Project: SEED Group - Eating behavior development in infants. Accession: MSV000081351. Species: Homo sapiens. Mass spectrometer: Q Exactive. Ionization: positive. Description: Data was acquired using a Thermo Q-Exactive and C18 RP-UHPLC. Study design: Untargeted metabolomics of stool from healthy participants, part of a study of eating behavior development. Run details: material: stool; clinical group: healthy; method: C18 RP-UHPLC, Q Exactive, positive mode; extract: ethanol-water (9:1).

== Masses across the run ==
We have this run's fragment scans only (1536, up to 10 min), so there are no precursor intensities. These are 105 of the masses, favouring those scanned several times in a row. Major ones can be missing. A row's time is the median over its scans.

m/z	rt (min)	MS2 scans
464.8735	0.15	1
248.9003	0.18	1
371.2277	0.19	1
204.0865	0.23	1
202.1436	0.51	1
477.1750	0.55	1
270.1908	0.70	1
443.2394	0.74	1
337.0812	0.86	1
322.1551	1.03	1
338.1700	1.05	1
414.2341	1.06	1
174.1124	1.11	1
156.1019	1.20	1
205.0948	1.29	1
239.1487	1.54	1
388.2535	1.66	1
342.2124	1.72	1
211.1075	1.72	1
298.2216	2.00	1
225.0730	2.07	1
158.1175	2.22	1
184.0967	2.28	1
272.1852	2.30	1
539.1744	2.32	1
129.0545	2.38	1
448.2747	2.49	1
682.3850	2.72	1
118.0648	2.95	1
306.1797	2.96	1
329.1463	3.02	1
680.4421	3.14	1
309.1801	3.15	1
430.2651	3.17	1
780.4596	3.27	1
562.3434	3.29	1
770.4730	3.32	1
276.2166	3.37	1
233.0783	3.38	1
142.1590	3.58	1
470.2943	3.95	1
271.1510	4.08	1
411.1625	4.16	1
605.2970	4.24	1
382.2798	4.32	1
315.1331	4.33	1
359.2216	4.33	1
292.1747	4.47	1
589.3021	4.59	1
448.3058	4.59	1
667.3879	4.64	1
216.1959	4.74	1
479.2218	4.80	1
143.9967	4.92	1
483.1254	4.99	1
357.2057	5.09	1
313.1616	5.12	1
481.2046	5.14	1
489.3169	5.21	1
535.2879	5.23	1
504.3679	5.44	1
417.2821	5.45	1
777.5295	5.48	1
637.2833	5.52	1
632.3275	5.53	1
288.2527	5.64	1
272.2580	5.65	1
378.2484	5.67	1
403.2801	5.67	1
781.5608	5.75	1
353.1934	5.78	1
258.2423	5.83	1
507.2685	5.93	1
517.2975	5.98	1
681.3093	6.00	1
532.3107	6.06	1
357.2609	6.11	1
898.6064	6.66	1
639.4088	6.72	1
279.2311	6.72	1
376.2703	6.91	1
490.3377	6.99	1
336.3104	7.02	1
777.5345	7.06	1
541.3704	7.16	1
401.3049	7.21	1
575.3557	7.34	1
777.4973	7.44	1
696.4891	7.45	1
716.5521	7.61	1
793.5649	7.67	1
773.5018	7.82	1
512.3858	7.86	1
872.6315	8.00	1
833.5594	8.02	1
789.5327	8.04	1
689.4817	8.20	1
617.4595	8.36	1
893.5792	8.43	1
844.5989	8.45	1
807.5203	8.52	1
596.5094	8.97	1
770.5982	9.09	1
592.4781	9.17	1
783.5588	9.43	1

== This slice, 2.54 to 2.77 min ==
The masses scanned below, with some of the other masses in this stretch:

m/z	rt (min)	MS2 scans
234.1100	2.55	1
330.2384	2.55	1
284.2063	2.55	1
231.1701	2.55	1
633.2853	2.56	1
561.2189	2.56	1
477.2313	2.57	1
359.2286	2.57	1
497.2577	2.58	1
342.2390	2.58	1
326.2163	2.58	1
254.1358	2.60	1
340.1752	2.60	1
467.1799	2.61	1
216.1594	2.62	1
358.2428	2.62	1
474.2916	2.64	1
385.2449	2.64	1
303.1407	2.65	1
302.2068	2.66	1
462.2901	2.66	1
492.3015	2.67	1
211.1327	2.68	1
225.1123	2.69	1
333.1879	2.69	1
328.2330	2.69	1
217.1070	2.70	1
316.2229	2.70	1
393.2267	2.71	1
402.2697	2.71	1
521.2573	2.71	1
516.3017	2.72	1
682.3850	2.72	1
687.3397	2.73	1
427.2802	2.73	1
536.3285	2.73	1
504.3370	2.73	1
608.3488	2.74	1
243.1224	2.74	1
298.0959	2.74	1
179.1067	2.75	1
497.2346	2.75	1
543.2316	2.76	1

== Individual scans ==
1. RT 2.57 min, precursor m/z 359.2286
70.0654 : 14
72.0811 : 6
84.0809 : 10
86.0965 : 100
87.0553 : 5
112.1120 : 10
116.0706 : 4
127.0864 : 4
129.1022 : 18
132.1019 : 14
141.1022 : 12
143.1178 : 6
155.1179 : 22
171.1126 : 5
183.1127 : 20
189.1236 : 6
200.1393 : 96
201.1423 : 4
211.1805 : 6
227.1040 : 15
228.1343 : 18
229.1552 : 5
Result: C16H31N4O5+; most likely C16H30N4O5 as [M+H]+. No structure assigned.
Peak formulas, by exact mass: 229.1552 = C11H21N2O3+ loss of C5H10N2O2; 228.1343 = C10H18N3O3+ loss of C6H13NO2; 227.1040 = C13H13N3O+•; 211.1805 = C12H23N2O+ loss of C4H8N2O4; 200.1393 = C9H18N3O2+ loss of C7H13NO3; 189.1236 = C8H17N2O3+ loss of C8H14N2O2; 183.1127 = C9H15N2O2+ loss of C7H16N2O3; 171.1126 = C8H15N2O2+ loss of C8H16N2O3; 155.1179 = C8H15N2O+; 143.1178 = C7H15N2O+; 141.1022 = C7H13N2O+; 132.1019 = C6H14NO2+; 129.1022 = C6H13N2O+; 127.0864 = C6H11N2O+; 116.0706 = C5H10NO2+; 112.1120 = C7H14N+; 87.0553 = C3H7N2O+; 86.0965 = C5H12N+; 84.0809 = C5H10N+; 72.0811 = C4H10N+; 70.0654 = C4H8N+
Chance of each structure for C16H30N4O5 [M+H]+: Asn-Ile-Ile, CCC(C)C(NC(=O)C(NC(=O)C(N)CC(N)=O)C(C)CC)C(=O)O: 0.10; Asn-Ile-Leu, CCC(C)C(NC(=O)C(N)CC(N)=O)C(=O)NC(CC(C)C)C(=O)O: 0.04; Asn-Leu-Ile, CCC(C)C(NC(=O)C(CC(C)C)NC(=O)C(N)CC(N)=O)C(=O)O: 0.04; none of these: 0.82

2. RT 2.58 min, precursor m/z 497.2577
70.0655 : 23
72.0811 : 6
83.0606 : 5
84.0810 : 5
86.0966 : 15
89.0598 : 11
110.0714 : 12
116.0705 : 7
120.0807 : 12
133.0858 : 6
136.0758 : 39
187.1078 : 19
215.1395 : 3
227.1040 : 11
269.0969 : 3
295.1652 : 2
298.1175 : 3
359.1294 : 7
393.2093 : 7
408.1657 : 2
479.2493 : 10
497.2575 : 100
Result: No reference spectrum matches. Candidate ion formulas, none certain: C21H38N4NaO8+, score 0.18. Precursor loses H2O to 479.2493. By mass alone: 136.0758 C8H10NO+, 120.0807 C8H10N+, 116.0705 C5H10NO2+, 89.0598 C4H9O2+, 86.0966 C5H12N+, 84.0810 C5H10N+, 83.0606 C4H7N2+, 72.0811 C4H10N+, 70.0655 C4H8N+.

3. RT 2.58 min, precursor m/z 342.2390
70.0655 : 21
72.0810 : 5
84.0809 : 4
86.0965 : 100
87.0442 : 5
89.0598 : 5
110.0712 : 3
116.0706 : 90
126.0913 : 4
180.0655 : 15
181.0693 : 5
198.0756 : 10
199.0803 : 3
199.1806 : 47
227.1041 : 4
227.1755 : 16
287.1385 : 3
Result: [M+H]+ of C17H31N3O4; a weak lead is Ile-Ile-Pro, CCC(C)C(N)C(=O)NC(C(=O)N1CCCC1C(=O)O)C(C)CC or something close to it. Class: Carboxylic acids and derivatives.
Peak formulas, by exact mass: 227.1755 = C12H23N2O2+ loss of C5H9NO2; 199.1806 = C11H23N2O+ loss of C6H9NO3; 198.0756 = C9H12NO4+ loss of C8H20N2; 180.0655 = C9H10NO3+; 116.0706 = C5H10NO2+; 87.0442 = C4H7O2+; 86.0965 = C5H12N+; 84.0809 = C5H10N+; 72.0810 = C4H10N+; 70.0655 = C4H8N+
Chance of each structure for C17H31N3O4 [M+H]+: Ile-Ile-Pro, CCC(C)C(N)C(=O)NC(C(=O)N1CCCC1C(=O)O)C(C)CC: 0.25; Ile-Leu-Pro, CCC(C)C(N)C(=O)NC(CC(C)C)C(=O)N1CCCC1C(=O)O: 0.08; Leu-Ile-Pro, CCC(C)C(NC(=O)C(N)CC(C)C)C(=O)N1CCCC1C(=O)O: 0.05; Leu-Leu-Pro, CC(C)CC(N)C(=O)NC(CC(C)C)C(=O)N1CCCC1C(=O)O: 0.05; none of these: 0.57

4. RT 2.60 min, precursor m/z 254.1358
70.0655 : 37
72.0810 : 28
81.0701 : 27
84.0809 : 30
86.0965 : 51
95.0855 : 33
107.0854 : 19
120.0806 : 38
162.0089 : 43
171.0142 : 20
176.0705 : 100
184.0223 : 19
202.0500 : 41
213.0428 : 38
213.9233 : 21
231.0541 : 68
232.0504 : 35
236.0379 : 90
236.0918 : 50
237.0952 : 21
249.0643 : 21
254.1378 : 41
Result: The ion is C11H21NNaO4+. This ion alone may not settle the call.

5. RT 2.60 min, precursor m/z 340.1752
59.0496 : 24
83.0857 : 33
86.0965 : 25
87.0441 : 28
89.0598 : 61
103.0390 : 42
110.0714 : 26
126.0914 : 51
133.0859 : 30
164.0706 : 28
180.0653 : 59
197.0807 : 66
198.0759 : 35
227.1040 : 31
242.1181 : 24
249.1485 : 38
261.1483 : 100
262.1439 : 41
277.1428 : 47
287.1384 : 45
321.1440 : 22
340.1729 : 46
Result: Tentative composition C17H26NO6+.
Peak formulas, by exact mass: 340.1729 = C17H26NO6+ (precursor); 277.1428 = C16H21O4+ loss of CH5NO2; 262.1439 = C15H20NO3+ loss of C2H6O3; 261.1483 = C16H21O3+ loss of CH5NO3; 249.1485 = C15H21O3+ loss of C2H5NO3; 242.1181 = C15H16NO2+; 198.0759 = C9H12NO4+ loss of C8H14O2; 197.0807 = C10H13O4+ loss of C7H13NO2; 180.0653 = C9H10NO3+ loss of C8H16O3; 164.0706 = C9H10NO2+ loss of C8H16O4; 126.0914 = C7H12NO+; 103.0390 = C4H7O3+; 89.0598 = C4H9O2+; 87.0441 = C4H7O2+; 86.0965 = C5H12N+; 83.0857 = C6H11+; 59.0496 = C3H7O+

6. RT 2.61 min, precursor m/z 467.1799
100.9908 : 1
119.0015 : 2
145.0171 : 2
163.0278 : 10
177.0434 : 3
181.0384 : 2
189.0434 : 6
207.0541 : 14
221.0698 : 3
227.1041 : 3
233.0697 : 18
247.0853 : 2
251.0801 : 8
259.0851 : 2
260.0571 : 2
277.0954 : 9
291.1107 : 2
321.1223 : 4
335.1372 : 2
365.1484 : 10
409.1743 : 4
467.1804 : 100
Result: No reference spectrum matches. Candidate ion formulas, none certain: C21H33NaO8P+, score 0.43. Precursor loses C6H10O4 to 321.1223.

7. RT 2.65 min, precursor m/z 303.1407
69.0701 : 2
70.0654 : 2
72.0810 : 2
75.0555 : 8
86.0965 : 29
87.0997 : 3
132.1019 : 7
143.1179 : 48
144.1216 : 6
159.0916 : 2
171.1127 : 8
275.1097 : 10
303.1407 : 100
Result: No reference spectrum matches. Candidate ion formulas, none certain: C10H19N6O5+, score 0.17. Precursor loses C2H4 to 275.1097. By mass alone: 86.0965 C5H12N+, 75.0555 C2H7N2O+.

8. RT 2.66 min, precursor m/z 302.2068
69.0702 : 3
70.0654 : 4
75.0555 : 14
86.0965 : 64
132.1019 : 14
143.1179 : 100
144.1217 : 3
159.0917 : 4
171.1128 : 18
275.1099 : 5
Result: C14H28N3O4+; most likely C14H27N3O4 as [M+H]+. No structure assigned.
Peak formulas, by exact mass: 171.1128 = C8H15N2O2+ loss of C6H13NO2; 143.1179 = C7H15N2O+ loss of C7H13NO3; 132.1019 = C6H14NO2+ loss of C8H14N2O2; 86.0965 = C5H12N+; 75.0555 = C2H7N2O+; 70.0654 = C4H8N+
Chance of each structure for C14H27N3O4 [M+H]+: Gly-Ile-Ile, CCC(C)C(NC(=O)C(NC(=O)CN)C(C)CC)C(=O)O: 0.17; Gly-Leu-Ile, CCC(C)C(NC(=O)C(CC(C)C)NC(=O)CN)C(=O)O: 0.05; Gly-Ile-Leu, CCC(C)C(NC(=O)CN)C(=O)NC(CC(C)C)C(=O)O: 0.04; none of these: 0.74

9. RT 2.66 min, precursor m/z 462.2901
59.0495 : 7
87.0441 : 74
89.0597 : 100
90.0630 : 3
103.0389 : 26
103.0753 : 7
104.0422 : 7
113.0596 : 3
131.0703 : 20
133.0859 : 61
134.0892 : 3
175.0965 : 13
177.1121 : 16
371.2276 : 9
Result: [M+NH4]+ of C19H40O11; a weak lead is OCCOCCOCCOCCOCCOCCOCCOCCOCCOCO or something close to it.
Peak formulas, by exact mass: 371.2276 = C16H35O9+ loss of C3H9NO2; 177.1121 = C8H17O4+; 175.0965 = C8H15O4+; 131.0703 = C6H11O3+; 103.0753 = C5H11O2+; 103.0389 = C4H7O3+; 89.0597 = C4H9O2+; 87.0441 = C4H7O2+; 59.0495 = C3H7O+

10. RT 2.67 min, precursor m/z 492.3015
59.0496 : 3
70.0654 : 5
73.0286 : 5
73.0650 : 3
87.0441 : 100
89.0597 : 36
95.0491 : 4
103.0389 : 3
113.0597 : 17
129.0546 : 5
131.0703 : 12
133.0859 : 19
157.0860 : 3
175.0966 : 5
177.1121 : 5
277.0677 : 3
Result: [M+NH4]+ of C20H42O12; a weak lead is OCCOCCOCCOCCOCCOOCCOCCOCCOCCOCCO or something close to it.
Peak formulas, by exact mass: 177.1121 = C8H17O4+; 175.0966 = C8H15O4+; 131.0703 = C6H11O3+; 129.0546 = C6H9O3+; 113.0597 = C6H9O2+; 89.0597 = C4H9O2+; 87.0441 = C4H7O2+; 73.0286 = C3H5O2+
Chance of each structure for C20H42O12 [M+NH4]+: OCCOCCOCCOCCOCCOOCCOCCOCCOCCOCCO: 0.20; none of these: 0.80

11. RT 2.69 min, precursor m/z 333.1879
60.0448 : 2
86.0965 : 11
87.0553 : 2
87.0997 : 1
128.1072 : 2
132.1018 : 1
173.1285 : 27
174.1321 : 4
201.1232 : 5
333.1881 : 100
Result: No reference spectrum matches. Candidate ion formulas, none certain: C12H25N6O5+, score 0.22. By mass alone: 128.1072 C7H14NO+, 87.0553 C3H7N2O+, 86.0965 C5H12N+, 60.0448 C2H6NO+.

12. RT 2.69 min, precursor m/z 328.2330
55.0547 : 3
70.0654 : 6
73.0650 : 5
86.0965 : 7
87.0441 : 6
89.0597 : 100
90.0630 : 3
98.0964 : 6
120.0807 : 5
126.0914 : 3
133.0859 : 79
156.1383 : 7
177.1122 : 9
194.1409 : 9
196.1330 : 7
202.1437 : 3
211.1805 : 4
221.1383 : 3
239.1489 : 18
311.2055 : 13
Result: C14H34NO7+; most likely C14H30O7 as [M+NH4]+. No structure assigned.
Peak formulas, by exact mass: 311.2055 = C14H31O7+ loss of NH3; 239.1489 = C10H23O6+ loss of C4H11NO; 196.1330 = C11H18NO2+; 177.1122 = C8H17O4+; 156.1383 = C9H18NO+; 89.0597 = C4H9O2+; 87.0441 = C4H7O2+; 73.0650 = C4H9O+
Chance of each structure for C14H30O7 [M+NH4]+: CCOCCOCCOCCOCCOCCOCCO: 0.48; CCC(O)COCCOCCOCCOCCOCCO: 0.03; none of these: 0.49

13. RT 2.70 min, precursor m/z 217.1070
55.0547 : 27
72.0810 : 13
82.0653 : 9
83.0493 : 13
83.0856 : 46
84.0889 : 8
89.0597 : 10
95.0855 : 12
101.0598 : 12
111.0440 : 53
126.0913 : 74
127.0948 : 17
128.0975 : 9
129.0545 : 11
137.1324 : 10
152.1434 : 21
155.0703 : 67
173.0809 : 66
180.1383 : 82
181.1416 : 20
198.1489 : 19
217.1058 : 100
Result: The ion is C10H17O5+. A better scan would help confirm this.
Peak formulas, by exact mass: 217.1058 = C10H17O5+ (precursor); 173.0809 = C8H13O4+ loss of C2H4O; 155.0703 = C8H11O3+ loss of C2H6O2; 129.0545 = C6H9O3+ loss of C4H8O2; 111.0440 = C6H7O2+ loss of C4H10O3; 101.0598 = C5H9O2+ loss of C5H8O3; 95.0855 = C7H11+ loss of C3H6O5; 89.0597 = C4H9O2+ loss of C6H8O3; 83.0856 = C6H11+ loss of C4H6O5; 83.0493 = C5H7O+ loss of C5H10O4; 55.0547 = C4H7+ loss of C6H10O5

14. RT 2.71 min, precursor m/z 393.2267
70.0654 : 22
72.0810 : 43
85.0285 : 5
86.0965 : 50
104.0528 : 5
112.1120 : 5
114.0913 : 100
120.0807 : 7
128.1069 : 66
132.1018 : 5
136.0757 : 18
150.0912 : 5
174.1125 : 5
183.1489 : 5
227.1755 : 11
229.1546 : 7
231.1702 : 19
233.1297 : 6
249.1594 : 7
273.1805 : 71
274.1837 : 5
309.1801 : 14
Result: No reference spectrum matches. No formula scored well. By mass alone: 120.0807 C8H10N+, 112.1120 C7H14N+, 86.0965 C5H12N+, 85.0285 C4H5O2+, 72.0810 C4H10N+, 70.0654 C4H8N+.

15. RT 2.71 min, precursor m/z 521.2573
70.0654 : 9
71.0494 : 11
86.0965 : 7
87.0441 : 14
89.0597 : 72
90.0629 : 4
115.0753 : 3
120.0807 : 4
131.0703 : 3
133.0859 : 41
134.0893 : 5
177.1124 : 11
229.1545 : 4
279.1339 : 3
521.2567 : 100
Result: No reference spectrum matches. No formula scored well. By mass alone: 120.0807 C8H10N+, 89.0597 C4H9O2+, 87.0441 C4H7O2+, 86.0965 C5H12N+, 71.0494 C4H7O+, 70.0654 C4H8N+.

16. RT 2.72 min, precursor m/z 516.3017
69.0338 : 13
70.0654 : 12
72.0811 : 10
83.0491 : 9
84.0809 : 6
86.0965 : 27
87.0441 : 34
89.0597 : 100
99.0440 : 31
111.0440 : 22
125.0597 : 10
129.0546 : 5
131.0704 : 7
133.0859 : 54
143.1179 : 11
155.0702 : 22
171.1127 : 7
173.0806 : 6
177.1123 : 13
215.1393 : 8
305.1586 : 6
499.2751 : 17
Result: Tentative composition C22H46NO12+.
Peak formulas, by exact mass: 499.2751 = C22H43O12+ loss of NH3; 177.1123 = C8H17O4+; 173.0806 = C8H13O4+; 155.0702 = C8H11O3+; 131.0704 = C6H11O3+; 129.0546 = C6H9O3+; 125.0597 = C7H9O2+; 111.0440 = C6H7O2+; 99.0440 = C5H7O2+; 89.0597 = C4H9O2+; 87.0441 = C4H7O2+; 83.0491 = C5H7O+; 69.0338 = C4H5O+

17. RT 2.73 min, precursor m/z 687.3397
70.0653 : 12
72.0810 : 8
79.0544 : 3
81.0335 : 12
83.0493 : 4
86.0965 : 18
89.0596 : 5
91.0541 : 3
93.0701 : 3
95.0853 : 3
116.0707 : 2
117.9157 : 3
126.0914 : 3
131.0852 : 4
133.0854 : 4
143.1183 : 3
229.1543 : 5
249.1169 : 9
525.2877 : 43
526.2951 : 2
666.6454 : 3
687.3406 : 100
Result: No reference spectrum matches. Candidate ion formulas, none certain: C39H51N4O3S2+, score 0.24. Precursor loses C6H10O5 to 525.2877. By mass alone: 143.1183 C7H15N2O+, 131.0852 C10H11+, 126.0914 C7H12NO+, 116.0707 C5H10NO2+, 95.0853 C7H11+, 93.0701 C7H9+, 91.0541 C7H7+, 89.0596 C4H9O2+, 86.0965 C5H12N+, 83.0493 C5H7O+, 79.0544 C6H7+, 72.0810 C4H10N+, 70.0653 C4H8N+.

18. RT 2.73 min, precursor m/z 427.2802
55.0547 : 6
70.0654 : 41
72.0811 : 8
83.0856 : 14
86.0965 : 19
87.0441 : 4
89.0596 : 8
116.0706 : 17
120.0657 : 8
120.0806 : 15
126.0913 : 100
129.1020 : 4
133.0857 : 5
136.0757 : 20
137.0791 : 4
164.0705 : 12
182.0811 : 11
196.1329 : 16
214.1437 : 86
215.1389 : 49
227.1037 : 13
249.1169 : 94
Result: Tentative composition C22H39N2O6+. A better scan would help confirm this.
Peak formulas, by exact mass: 227.1037 = C10H15N2O4+; 215.1389 = C10H19N2O3+; 214.1437 = C11H20NO3+; 196.1329 = C11H18NO2+; 182.0811 = C9H12NO3+; 164.0705 = C9H10NO2+; 136.0757 = C8H10NO+; 129.1020 = C6H13N2O+; 126.0913 = C7H12NO+; 120.0806 = C8H10N+; 120.0657 = C4H10NO3+; 116.0706 = C5H10NO2+; 87.0441 = C4H7O2+; 86.0965 = C5H12N+; 83.0856 = C6H11+; 72.0811 = C4H10N+; 70.0654 = C4H8N+; 55.0547 = C4H7+

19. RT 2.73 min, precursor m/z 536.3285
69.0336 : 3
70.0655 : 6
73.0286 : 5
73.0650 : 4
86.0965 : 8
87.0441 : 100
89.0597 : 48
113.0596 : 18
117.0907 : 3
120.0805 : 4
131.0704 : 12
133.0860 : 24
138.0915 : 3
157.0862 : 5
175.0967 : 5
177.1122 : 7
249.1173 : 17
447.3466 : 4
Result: C22H50NO13+; most likely C22H46O13 as [M+NH4]+. No structure assigned.
Peak formulas, by exact mass: 177.1122 = C8H17O4+; 175.0967 = C8H15O4+; 157.0862 = C8H13O3+; 131.0704 = C6H11O3+; 113.0596 = C6H9O2+; 89.0597 = C4H9O2+; 87.0441 = C4H7O2+; 73.0650 = C4H9O+; 73.0286 = C3H5O2+

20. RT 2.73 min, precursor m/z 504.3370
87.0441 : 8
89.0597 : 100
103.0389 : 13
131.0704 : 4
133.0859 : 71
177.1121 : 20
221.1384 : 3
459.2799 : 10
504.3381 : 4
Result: [M+NH4]+ of C22H46O11; best candidate, uncertain: CCOCCOCCOCCOCCOCCOCCOCCOCCOCCOCCO.
Peak formulas, by exact mass: 504.3381 = C22H50NO11+ (precursor); 459.2799 = C20H43O11+ loss of C2H7N; 177.1121 = C8H17O4+; 103.0389 = C4H7O3+; 89.0597 = C4H9O2+; 87.0441 = C4H7O2+
Chance of each structure for C22H46O11 [M+NH4]+: CCOCCOCCOCCOCCOCCOCCOCCOCCOCCOCCO: 0.64; OCCOCCOCCOCCOCCCCOCCOCCOCCOCCOCCO: 0.03; none of these: 0.33

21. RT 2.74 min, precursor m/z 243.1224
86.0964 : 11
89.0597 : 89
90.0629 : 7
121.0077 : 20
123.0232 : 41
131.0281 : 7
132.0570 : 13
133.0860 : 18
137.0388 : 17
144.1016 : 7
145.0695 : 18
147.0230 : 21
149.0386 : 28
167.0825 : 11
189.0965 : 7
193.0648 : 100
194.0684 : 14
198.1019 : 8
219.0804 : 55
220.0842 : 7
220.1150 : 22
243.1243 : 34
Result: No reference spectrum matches. No formula scored well. By mass alone: 89.0597 C4H9O2+, 86.0964 C5H12N+.

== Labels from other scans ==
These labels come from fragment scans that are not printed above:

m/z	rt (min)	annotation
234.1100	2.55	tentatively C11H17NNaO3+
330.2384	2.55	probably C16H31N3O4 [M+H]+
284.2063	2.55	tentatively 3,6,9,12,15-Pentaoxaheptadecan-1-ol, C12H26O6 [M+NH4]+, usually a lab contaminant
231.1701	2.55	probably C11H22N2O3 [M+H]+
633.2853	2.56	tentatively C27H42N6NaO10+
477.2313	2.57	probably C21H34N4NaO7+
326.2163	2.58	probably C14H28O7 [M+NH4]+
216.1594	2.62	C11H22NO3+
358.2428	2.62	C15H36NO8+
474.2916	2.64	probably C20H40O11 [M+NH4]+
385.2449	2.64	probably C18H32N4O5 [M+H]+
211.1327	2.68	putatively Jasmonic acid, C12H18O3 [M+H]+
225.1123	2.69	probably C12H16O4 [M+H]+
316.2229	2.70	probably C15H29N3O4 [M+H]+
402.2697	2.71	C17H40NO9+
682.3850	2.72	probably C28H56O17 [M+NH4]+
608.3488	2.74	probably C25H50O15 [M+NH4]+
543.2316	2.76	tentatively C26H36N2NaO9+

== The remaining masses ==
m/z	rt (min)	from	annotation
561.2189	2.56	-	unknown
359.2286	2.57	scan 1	probably C16H30N4O5 [M+H]+
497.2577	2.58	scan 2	unknown
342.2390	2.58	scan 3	tentatively Ile-Ile-Pro or an isomer, C17H31N3O4 [M+H]+
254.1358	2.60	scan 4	probably C11H21NNaO4+
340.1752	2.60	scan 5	tentatively C17H26NO6+
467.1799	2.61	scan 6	unknown
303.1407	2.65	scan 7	unknown
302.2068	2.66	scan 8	probably C14H27N3O4 [M+H]+
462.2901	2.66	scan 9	tentatively OCCOCCOCCOCCOCCOCCOCCOCCOCCOCO or an isomer, C19H40O11 [M+NH4]+, usually a lab contaminant
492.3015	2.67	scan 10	tentatively OCCOCCOCCOCCOCCOOCCOCCOCCOCCOCCO or an isomer, C20H42O12 [M+NH4]+, usually a lab contaminant
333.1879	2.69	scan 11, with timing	probably [M+Na]+ of the molecule that gives 328.2330 (C14H30O7)
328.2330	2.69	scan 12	probably C14H30O7 [M+NH4]+
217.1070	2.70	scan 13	probably C10H17O5+
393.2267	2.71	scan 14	unknown
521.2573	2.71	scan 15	unknown
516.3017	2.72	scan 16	tentatively C22H46NO12+
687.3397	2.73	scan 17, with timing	probably [M+Na]+ of the molecule that gives 682.3850 (C28H56O17)
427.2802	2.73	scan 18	tentatively C22H39N2O6+
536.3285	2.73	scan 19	probably C22H46O13 [M+NH4]+
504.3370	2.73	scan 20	tentatively CCOCCOCCOCCOCCOCCOCCOCCOCCOCCOCCO, C22H46O11 [M+NH4]+, usually a lab contaminant
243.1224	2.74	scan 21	unknown
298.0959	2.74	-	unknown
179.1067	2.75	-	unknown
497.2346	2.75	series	probably a PEG-type polymer or detergent, in a series 44.026 Da apart in neutral mass

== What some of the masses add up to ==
- At 2.69 min, 2 masses probably come from one molecule, C14H30O7: 328.2330 [M+NH4]+ and 333.1879 [M+Na]+.
- At 2.72 min, 2 masses probably come from one molecule, C28H56O17: 682.3850 [M+NH4]+ and 687.3397 [M+Na]+.